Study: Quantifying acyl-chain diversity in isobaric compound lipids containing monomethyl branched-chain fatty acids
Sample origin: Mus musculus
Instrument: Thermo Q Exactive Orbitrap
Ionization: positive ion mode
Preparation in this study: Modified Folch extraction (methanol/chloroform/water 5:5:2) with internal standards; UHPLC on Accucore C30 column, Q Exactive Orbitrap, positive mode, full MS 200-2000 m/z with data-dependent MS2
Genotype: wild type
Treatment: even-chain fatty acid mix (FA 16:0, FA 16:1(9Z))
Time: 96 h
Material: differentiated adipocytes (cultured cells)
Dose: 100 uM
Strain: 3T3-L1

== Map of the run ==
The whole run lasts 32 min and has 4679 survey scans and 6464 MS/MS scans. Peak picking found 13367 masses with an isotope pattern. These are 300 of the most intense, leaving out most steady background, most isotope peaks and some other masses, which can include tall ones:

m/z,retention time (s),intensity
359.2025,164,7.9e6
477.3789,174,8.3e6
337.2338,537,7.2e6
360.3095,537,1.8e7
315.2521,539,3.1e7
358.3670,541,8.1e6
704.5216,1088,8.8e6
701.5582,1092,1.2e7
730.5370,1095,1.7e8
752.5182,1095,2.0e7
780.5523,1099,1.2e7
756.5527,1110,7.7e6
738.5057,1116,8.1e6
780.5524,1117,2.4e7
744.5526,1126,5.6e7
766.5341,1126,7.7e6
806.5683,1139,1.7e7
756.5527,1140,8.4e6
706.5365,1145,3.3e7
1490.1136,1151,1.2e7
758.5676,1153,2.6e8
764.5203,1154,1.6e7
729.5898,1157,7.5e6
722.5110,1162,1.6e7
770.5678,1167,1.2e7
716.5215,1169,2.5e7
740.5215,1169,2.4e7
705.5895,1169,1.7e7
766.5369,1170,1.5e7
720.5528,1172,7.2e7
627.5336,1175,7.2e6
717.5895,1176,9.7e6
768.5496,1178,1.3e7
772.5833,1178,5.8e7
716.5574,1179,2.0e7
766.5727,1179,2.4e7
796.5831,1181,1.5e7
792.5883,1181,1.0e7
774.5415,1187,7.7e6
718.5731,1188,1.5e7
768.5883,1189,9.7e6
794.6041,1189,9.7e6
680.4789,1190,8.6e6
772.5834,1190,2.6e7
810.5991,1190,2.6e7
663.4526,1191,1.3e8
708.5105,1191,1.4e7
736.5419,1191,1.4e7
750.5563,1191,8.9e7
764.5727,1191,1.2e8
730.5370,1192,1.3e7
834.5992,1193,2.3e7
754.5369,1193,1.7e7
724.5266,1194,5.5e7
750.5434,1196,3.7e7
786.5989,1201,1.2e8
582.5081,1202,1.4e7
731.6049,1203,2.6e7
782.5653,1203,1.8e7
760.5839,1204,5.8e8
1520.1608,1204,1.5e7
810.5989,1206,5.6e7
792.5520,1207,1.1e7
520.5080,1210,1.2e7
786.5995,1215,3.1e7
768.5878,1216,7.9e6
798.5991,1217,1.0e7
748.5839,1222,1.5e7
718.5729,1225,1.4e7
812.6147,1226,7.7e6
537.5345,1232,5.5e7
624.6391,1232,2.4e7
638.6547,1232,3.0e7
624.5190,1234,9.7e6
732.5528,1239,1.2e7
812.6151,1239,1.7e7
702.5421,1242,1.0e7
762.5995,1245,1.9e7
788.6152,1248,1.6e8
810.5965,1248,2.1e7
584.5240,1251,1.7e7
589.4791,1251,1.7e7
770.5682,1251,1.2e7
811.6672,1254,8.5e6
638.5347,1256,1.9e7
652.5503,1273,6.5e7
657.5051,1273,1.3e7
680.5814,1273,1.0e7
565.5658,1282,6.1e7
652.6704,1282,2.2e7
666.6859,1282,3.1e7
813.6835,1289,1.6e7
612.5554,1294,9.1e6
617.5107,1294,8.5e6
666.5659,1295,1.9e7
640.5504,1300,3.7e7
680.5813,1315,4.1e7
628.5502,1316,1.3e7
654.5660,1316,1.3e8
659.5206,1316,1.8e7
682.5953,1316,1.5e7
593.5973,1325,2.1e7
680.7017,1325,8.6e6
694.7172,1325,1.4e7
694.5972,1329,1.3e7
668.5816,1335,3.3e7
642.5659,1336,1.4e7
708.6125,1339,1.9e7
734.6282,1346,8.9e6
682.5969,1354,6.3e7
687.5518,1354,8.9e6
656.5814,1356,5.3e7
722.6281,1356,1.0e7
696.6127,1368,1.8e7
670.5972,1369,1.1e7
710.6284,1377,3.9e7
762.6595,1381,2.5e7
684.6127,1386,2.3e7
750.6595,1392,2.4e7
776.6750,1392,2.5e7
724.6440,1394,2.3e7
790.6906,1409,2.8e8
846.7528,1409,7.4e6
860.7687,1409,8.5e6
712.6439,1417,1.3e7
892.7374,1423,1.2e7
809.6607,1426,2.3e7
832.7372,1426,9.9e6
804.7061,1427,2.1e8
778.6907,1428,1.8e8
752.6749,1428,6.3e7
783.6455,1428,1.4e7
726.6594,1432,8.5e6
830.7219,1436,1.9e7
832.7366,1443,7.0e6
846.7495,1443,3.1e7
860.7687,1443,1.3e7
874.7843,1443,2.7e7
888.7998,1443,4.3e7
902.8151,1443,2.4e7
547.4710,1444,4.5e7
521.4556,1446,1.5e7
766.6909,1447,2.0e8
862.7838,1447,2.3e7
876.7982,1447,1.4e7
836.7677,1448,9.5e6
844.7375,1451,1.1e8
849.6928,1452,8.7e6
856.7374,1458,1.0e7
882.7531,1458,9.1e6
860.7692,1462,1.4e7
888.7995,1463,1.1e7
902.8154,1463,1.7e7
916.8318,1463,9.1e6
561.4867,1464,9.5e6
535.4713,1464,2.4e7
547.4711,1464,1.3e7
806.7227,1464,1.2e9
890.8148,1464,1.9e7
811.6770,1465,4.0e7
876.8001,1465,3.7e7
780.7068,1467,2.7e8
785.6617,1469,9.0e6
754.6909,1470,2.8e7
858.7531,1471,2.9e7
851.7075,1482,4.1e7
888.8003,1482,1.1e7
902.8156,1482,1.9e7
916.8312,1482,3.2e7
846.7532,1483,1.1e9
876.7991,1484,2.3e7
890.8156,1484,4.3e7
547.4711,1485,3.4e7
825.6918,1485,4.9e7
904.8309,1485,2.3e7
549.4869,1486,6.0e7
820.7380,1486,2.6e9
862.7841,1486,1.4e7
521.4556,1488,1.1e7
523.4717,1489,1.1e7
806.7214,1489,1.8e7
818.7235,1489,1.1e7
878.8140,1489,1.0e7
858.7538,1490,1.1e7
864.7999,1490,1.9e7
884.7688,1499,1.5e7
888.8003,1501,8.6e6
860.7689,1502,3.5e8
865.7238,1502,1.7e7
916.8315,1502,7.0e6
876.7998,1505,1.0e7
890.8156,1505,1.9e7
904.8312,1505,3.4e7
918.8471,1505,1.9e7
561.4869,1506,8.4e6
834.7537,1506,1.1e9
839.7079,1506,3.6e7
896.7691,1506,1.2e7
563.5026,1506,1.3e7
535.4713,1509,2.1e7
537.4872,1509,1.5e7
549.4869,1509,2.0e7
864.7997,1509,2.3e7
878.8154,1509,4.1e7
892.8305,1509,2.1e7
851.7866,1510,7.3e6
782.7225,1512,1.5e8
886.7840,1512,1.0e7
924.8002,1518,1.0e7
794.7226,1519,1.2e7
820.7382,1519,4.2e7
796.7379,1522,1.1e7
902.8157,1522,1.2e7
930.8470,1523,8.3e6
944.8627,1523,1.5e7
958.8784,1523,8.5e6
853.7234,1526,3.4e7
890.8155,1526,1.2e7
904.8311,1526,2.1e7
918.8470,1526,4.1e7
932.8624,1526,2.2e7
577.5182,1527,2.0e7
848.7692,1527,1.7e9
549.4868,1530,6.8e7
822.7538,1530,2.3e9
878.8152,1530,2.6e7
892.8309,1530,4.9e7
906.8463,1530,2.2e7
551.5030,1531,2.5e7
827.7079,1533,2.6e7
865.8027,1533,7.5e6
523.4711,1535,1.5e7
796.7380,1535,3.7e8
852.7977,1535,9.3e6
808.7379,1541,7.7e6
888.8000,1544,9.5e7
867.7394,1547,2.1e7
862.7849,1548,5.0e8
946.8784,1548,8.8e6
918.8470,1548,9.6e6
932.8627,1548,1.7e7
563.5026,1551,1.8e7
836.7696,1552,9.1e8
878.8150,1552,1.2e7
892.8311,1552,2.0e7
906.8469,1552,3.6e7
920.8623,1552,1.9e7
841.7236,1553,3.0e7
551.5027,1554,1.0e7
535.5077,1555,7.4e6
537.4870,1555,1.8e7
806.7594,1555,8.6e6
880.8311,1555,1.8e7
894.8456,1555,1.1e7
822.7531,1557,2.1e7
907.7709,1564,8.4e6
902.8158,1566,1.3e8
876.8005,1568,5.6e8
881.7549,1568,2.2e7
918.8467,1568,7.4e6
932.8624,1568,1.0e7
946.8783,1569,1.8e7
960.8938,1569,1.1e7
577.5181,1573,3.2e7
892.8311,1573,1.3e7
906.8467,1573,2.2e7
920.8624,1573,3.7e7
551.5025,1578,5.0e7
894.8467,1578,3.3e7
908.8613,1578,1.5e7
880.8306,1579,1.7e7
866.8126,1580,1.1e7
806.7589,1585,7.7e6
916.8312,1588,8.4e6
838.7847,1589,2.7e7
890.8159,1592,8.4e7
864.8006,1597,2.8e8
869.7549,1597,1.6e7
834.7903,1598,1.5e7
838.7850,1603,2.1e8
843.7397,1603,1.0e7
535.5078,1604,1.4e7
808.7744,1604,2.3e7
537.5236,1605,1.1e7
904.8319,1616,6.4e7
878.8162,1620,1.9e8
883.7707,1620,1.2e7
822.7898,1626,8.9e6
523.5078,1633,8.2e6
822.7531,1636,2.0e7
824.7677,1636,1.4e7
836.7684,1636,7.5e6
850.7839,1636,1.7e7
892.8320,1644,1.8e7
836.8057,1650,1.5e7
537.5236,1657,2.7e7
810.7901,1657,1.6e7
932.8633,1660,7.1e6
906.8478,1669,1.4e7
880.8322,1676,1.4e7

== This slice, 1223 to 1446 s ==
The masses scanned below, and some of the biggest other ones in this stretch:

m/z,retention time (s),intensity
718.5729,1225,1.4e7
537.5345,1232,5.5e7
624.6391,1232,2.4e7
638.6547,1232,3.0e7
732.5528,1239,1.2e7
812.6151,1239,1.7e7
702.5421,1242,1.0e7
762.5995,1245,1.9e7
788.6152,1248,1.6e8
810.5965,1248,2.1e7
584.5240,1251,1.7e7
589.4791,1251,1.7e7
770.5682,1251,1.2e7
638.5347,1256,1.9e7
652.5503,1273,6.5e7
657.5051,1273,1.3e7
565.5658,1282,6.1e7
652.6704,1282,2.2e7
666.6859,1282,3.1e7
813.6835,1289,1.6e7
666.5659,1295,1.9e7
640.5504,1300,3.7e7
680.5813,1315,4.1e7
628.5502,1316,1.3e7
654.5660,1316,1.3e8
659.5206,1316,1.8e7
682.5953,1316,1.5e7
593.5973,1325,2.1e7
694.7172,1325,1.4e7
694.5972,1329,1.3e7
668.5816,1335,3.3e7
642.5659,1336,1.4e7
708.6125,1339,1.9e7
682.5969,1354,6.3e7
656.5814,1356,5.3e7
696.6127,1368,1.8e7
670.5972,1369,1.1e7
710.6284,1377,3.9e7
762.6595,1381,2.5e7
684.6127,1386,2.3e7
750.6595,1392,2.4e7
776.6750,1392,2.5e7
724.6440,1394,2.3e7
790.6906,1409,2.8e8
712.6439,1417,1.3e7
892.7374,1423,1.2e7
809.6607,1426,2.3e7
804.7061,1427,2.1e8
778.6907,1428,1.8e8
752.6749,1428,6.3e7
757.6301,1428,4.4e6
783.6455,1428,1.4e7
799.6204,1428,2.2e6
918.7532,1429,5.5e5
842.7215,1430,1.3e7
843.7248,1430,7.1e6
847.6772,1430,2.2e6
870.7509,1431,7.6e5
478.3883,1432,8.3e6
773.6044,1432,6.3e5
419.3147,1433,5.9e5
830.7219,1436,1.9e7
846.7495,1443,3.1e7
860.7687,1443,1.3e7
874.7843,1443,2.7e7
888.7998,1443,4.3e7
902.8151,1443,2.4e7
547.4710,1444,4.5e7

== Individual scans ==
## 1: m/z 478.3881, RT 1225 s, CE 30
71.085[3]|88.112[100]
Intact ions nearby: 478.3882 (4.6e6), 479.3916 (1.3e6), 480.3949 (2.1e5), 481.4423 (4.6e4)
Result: Tentative composition C29H52NO4+. (p = 0.81).
Peaks:
- 88.112: C5H14N+

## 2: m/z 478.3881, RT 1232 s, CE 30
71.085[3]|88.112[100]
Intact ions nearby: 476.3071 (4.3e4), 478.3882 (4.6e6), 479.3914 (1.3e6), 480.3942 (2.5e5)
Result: Tentative composition C29H52NO4+. (p = 0.81).
Peaks:
- 88.112: C5H14N+

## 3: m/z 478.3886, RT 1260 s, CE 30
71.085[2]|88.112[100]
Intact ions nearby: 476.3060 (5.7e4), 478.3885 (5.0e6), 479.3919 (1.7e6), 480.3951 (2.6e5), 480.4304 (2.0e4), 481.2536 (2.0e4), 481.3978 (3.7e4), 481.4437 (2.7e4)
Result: Tentative composition C29H52NO4+. (p = 0.81).
Peaks:
- 88.112: C5H14N+

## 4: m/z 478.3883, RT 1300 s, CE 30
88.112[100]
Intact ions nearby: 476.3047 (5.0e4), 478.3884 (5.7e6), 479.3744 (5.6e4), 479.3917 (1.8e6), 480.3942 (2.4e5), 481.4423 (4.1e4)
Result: Tentative composition C29H52NO4+. (p = 0.81).
Peaks:
- 88.112: C5H14N+

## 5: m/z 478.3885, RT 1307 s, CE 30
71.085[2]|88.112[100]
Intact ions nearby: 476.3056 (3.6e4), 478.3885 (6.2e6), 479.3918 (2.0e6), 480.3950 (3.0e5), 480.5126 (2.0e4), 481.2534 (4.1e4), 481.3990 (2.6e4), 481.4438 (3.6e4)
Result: Tentative composition C29H52NO4+. (p = 0.81).
Peaks:
- 88.112: C5H14N+

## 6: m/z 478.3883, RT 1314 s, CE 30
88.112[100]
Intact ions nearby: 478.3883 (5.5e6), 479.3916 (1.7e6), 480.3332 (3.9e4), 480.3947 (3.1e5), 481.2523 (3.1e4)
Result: Tentative composition C29H52NO4+. (p = 0.81).
Peaks:
- 88.112: C5H14N+

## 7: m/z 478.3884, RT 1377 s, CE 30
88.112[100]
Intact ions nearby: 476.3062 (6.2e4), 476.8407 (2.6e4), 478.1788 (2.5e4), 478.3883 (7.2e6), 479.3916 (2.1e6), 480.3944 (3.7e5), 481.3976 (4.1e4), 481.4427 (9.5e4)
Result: Tentative composition C29H52NO4+. (p = 0.81).
Peaks:
- 88.112: C5H14N+

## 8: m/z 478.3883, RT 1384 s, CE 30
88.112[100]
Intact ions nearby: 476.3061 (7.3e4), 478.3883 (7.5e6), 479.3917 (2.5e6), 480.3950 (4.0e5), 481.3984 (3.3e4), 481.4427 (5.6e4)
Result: Tentative composition C29H52NO4+. (p = 0.81).
Peaks:
- 88.112: C5H14N+

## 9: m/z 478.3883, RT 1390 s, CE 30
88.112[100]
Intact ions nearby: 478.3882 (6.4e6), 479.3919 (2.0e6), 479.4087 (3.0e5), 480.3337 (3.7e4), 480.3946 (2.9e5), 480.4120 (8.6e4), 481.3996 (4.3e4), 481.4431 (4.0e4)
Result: Tentative composition C29H52NO4+. (p = 0.81).
Peaks:
- 88.112: C5H14N+

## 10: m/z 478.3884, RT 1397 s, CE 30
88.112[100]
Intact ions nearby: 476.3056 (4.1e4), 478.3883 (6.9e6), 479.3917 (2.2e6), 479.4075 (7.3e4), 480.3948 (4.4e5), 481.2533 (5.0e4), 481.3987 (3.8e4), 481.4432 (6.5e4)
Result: Tentative composition C29H52NO4+. (p = 0.81).
Peaks:
- 88.112: C5H14N+

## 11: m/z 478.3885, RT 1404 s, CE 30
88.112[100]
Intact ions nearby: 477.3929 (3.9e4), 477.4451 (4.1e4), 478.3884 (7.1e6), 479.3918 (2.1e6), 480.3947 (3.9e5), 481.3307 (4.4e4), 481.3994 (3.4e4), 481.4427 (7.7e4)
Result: Tentative composition C29H52NO4+. (p = 0.81).
Peaks:
- 88.112: C5H14N+

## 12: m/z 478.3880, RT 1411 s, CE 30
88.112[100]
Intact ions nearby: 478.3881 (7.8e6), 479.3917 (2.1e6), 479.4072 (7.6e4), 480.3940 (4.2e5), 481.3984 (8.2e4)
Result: Tentative composition C29H52NO4+. (p = 0.81).
Peaks:
- 88.112: C5H14N+

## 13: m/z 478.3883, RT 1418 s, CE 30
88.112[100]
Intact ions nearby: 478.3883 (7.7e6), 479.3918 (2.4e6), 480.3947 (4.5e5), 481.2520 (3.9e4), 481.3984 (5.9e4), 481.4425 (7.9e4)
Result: Tentative composition C29H52NO4+. (p = 0.81).
Peaks:
- 88.112: C5H14N+

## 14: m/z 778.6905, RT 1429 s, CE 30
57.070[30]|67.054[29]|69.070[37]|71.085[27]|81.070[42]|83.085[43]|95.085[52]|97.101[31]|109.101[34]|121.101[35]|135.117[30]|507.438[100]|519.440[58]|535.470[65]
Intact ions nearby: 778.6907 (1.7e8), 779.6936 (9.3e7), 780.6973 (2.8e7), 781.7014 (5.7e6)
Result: Level 3: TG 45:2 | C48H88O6 | [M+NH4]+.
Peaks:
- 57.070: C4H9+
- 67.054: C5H7+
- 69.070: C5H9+
- 71.085: C5H11+
- 81.070: C6H9+
- 83.085: C6H11+
- 95.085: C7H11+
- 97.101: C7H13+
- 109.101: C8H13+
- 121.101: C9H13+
- 135.117: C10H15+
- 507.438: C32H59O4+
- 519.440: C33H59O4+
- 535.470: C34H63O4+

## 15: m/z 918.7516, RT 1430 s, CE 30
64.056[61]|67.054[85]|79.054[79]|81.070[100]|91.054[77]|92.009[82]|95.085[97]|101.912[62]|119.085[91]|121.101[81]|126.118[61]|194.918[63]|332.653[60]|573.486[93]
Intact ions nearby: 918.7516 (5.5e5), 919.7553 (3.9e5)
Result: Tentative composition C59H100NO6+.
Peaks:
- 67.054: C5H7+
- 79.054: C6H7+
- 81.070: C6H9+
- 91.054: C7H7+
- 95.085: C7H11+
- 119.085: C9H11+
- 121.101: C9H13+
- 573.486: C37H65O4+

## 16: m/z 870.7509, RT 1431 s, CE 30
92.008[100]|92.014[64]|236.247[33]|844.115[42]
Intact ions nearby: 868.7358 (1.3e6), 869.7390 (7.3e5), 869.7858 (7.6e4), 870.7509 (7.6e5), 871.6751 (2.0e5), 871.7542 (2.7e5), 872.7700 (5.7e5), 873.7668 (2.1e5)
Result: Tentative composition C55H100NO6+. This scan alone may not settle the call. Some main peaks are unassigned, so the spectrum may be mixed.

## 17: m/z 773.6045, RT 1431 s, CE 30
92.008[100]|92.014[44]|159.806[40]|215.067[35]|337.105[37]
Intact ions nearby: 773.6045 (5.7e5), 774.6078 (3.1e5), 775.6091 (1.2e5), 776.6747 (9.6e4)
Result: Tentative composition C46H86KO6+. This ion alone may not settle the call. Some main peaks are unassigned, so the spectrum may be mixed.

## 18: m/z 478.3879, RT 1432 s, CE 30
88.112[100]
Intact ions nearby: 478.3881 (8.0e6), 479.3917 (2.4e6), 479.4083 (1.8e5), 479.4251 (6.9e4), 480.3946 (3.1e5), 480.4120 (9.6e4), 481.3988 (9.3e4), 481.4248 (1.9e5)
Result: Tentative composition C29H52NO4+. (p = 0.81).
Peaks:
- 88.112: C5H14N+

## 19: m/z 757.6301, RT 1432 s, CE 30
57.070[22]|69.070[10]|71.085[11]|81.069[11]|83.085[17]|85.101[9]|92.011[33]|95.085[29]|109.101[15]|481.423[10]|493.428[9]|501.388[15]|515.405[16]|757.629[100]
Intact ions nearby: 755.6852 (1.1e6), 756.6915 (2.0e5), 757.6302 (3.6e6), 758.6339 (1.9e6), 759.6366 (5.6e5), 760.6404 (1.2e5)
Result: Tentative composition C46H86NaO6+.
Peaks:
- 57.070: C4H9+
- 69.070: C5H9+
- 71.085: C5H11+
- 81.069: C6H9+
- 83.085: C6H11+
- 85.101: C6H13+
- 95.085: C7H11+
- 109.101: C8H13+
- 515.405: C31H56NaO4+
- 757.629: C46H86NaO6+ (precursor)

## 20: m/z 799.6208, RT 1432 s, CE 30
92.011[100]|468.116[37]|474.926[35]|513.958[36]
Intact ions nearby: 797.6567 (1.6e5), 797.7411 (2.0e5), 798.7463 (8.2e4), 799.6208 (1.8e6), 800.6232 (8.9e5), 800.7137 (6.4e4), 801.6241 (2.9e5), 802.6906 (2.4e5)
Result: Elutes with scan 14, and the two masses fit one molecule, C48H88O6, as [M+NH4]+ there and [M+K]+ here. So this ion is probably C48H88KO6+.

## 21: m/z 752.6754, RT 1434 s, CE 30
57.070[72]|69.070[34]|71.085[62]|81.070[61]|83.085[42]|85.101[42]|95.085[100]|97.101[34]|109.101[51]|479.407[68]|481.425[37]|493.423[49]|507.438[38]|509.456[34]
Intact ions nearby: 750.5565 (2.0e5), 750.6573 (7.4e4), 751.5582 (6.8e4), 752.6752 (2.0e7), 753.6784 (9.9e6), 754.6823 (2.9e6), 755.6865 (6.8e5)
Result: triacylglycerol; TG 43:1; C46H86O6; [M+NH4]+.
Peaks:
- 57.070: C4H9+
- 69.070: C5H9+
- 71.085: C5H11+
- 81.070: C6H9+
- 83.085: C6H11+
- 85.101: C6H13+
- 95.085: C7H11+
- 97.101: C7H13+
- 109.101: C8H13+
- 479.407: C30H55O4+
- 481.425: C30H57O4+
- 493.423: C31H57O4+
- 509.456: C32H61O4+

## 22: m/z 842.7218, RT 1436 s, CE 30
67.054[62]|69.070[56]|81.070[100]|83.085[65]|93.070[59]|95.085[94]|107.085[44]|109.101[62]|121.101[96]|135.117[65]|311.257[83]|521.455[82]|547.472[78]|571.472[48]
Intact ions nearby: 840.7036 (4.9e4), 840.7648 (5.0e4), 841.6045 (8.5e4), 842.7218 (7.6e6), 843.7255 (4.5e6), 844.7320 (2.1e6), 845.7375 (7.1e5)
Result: Level 3: TG 50:5 | C53H92O6 | [M+NH4]+. Sum composition; the individual chains are not resolved.
Peaks:
- 67.054: C5H7+
- 69.070: C5H9+
- 81.070: C6H9+
- 83.085: C6H11+
- 93.070: C7H9+
- 95.085: C7H11+
- 107.085: C8H11+
- 109.101: C8H13+
- 121.101: C9H13+
- 135.117: C10H15+
- 311.257: C19H35O3+
- 521.455: C33H61O4+
- 547.472: C35H63O4+
- 571.472: C37H63O4+

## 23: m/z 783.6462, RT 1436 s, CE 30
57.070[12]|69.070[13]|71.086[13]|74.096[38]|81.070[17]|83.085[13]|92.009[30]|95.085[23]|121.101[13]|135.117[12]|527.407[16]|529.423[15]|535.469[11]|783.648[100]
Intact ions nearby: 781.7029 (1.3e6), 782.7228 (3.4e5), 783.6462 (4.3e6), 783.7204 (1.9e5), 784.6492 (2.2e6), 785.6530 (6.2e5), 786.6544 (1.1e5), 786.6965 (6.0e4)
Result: Appears at about the same time as scan 14, and together they fit one molecule, C48H88O6, as [M+NH4]+ there and [M+Na]+ here. That would make the ion C48H88NaO6+.
Peaks:
- 57.070: C4H9+
- 69.070: C5H9+
- 71.086: C5H11+
- 81.070: C6H9+
- 83.085: C6H11+
- 95.085: C7H11+
- 121.101: C9H13+
- 135.117: C10H15+
- 527.407: C32H56NaO4+
- 783.648: C48H88NaO6+ (precursor)

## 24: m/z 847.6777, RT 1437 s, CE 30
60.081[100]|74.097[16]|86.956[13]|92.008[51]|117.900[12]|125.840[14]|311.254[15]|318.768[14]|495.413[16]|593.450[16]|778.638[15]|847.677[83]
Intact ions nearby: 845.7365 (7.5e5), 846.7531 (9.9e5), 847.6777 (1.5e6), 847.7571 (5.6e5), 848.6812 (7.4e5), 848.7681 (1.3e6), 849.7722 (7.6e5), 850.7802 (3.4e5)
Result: Comes out with scan 22, and the two masses fit one molecule, C53H92O6, as [M+NH4]+ there and [M+Na]+ here. So this ion is probably C53H92NaO6+.

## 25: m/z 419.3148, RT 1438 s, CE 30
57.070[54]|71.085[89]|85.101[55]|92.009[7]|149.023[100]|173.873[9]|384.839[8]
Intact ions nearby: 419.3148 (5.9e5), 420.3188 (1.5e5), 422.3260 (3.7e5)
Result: Composition C26H43O4+; not identified further. (p = 1.00). Class: Benzene and substituted derivatives.
Peaks:
- 57.070: C4H9+
- 71.085: C5H11+
- 85.101: C6H13+
- 149.023: C8H5O3+

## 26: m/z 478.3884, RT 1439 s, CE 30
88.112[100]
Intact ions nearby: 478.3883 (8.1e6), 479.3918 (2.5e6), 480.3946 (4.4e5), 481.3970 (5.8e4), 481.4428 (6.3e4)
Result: Tentative composition C29H52NO4+. (p = 0.81).
Peaks:
- 88.112: C5H14N+

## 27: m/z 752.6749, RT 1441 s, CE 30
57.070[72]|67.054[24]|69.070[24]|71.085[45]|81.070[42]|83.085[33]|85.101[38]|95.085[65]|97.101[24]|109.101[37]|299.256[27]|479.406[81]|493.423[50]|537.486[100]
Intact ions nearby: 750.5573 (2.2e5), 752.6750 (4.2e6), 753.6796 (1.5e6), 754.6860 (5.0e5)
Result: [M+NH4]+ of TG 43:1, C46H86O6 (rule-based lipid annotation).
Peaks:
- 57.070: C4H9+
- 67.054: C5H7+
- 69.070: C5H9+
- 71.085: C5H11+
- 81.070: C6H9+
- 83.085: C6H11+
- 85.101: C6H13+
- 95.085: C7H11+
- 97.101: C7H13+
- 109.101: C8H13+
- 299.256: C18H35O3+
- 493.423: C31H57O4+
- 537.486: C34H65O4+

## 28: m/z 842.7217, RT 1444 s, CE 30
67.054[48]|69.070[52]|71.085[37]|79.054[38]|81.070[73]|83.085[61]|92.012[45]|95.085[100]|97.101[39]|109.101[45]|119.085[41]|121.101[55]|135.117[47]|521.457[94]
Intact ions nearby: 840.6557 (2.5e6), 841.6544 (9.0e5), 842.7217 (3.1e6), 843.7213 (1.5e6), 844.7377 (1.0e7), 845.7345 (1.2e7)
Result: Composition C53H96NO6+; not identified further. (p = 0.99).
Peaks:
- 67.054: C5H7+
- 69.070: C5H9+
- 71.085: C5H11+
- 79.054: C6H7+
- 81.070: C6H9+
- 83.085: C6H11+
- 95.085: C7H11+
- 97.101: C7H13+
- 109.101: C8H13+
- 119.085: C9H11+
- 121.101: C9H13+
- 135.117: C10H15+
- 521.457: C36H59NO+•

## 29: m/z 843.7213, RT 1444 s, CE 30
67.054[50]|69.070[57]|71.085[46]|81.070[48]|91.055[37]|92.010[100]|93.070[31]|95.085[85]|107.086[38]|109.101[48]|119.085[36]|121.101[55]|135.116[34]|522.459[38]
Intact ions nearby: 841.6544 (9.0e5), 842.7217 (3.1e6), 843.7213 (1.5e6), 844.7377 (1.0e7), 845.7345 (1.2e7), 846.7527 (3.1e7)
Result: Small ions: 135.116 C10H15+, 121.101 C9H13+, 119.085 C9H11+, 109.101 C8H13+, 107.086 C8H11+, 95.085 C7H11+, 93.070 C7H9+, 91.055 C7H7+, 81.070 C6H9+, 71.085 C5H11+, 69.070 C5H9+, 67.054 C5H7+. Possible markers: 91.055 (benzyl or tropylium). No formula scored well. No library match.

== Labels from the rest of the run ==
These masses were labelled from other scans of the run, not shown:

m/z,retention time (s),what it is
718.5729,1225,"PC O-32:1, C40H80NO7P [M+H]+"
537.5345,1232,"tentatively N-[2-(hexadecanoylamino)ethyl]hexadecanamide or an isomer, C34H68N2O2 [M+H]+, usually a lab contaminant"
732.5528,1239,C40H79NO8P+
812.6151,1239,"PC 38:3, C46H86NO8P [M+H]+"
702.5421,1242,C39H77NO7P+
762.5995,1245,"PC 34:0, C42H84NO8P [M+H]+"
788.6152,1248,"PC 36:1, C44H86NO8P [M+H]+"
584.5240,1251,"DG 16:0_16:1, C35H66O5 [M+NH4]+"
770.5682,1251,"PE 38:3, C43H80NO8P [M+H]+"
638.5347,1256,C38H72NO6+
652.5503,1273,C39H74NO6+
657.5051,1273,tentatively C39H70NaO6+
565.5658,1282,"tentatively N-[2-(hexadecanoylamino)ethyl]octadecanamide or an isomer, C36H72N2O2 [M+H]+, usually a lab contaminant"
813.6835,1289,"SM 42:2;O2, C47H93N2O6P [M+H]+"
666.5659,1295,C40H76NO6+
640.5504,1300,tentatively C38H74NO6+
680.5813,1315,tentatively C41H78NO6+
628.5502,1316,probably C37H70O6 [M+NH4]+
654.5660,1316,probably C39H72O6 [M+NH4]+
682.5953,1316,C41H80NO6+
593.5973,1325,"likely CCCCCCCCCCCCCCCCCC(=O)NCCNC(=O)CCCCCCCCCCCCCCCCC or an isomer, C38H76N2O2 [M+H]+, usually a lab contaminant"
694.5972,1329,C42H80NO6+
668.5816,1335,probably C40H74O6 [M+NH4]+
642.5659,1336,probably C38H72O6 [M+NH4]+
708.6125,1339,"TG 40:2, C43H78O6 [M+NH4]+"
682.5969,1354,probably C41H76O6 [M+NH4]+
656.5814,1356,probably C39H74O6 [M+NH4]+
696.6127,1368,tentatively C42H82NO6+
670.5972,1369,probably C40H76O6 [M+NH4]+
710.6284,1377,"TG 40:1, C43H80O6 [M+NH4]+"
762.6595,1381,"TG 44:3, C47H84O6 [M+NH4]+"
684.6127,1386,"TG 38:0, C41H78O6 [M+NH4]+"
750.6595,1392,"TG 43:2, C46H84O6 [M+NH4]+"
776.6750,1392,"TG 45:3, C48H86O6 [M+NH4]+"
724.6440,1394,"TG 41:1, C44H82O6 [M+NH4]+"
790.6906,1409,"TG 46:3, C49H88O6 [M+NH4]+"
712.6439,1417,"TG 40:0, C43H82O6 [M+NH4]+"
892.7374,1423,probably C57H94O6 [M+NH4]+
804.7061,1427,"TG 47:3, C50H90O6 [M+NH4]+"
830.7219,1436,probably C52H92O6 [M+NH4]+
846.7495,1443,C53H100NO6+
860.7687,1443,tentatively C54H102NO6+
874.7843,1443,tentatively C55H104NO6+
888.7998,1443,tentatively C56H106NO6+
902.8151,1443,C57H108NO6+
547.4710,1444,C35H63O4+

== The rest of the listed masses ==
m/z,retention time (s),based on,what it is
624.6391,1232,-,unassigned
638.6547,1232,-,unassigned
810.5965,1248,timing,probably [M+Na]+ of the molecule that gives 788.6152 (PC 36:1)
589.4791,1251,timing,probably [M+Na]+ of the molecule that gives 584.5240 (DG 16:0_16:1)
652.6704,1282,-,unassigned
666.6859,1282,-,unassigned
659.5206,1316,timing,probably [M+Na]+ of the molecule that gives 654.5660 (C39H72O6)
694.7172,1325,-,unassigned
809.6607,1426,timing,probably [M+Na]+ of the molecule that gives 804.7061 (TG 47:3)
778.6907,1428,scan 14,"TG 45:2, C48H88O6 [M+NH4]+"
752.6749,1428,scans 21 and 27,"TG 43:1, C46H86O6 [M+NH4]+"
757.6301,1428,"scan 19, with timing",probably [M+Na]+ of the molecule that gives 752.6749 (TG 43:1)
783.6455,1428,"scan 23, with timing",probably [M+Na]+ of the molecule that gives 778.6907 (TG 45:2)
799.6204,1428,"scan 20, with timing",probably [M+K]+ of the molecule that gives 778.6907 (TG 45:2)
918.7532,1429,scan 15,tentatively C59H100NO6+
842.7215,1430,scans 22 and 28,"TG 50:5, C53H92O6 [M+NH4]+"
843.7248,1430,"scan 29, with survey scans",probably an isotope peak of 842.7215
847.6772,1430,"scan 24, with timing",probably [M+Na]+ of the molecule that gives 842.7215 (TG 50:5)
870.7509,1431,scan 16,tentatively C55H100NO6+ (the spectrum may be mixed)
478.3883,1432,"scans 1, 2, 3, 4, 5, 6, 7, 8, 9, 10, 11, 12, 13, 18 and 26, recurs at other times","tentatively C29H52NO4+ (perhaps background, or a peak's tail)"
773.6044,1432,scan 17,tentatively C46H86KO6+ (the spectrum may be mixed)
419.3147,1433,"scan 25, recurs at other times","C26H43O4+ (perhaps background, or a peak's tail)"

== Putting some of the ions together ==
- At 1248 s, 2 masses probably come from one molecule, PC 36:1 (C44H86NO8P): 788.6152 [M+H]+ and 810.5965 [M+Na]+.
- At 1251 s, 2 masses probably come from one molecule, DG 16:0_16:1 (C35H66O5): 584.5240 [M+NH4]+ and 589.4791 [M+Na]+.
- At 1316 s, 2 masses probably come from one molecule, C39H72O6: 654.5660 [M+NH4]+ and 659.5206 [M+Na]+.
- At 1427 s, 2 masses probably come from one molecule, TG 47:3 (C50H90O6): 804.7061 [M+NH4]+ and 809.6607 [M+Na]+.
- At 1428 s, 3 masses probably come from one molecule, TG 45:2 (C48H88O6): 778.6907 [M+NH4]+, 783.6455 [M+Na]+ and 799.6204 [M+K]+.
- At 1428 s, 2 masses probably come from one molecule, TG 43:1 (C46H86O6): 752.6749 [M+NH4]+ and 757.6301 [M+Na]+.
- At 1430 s, 2 masses probably come from one molecule, TG 50:5 (C53H92O6): 842.7215 [M+NH4]+ and 847.6772 [M+Na]+.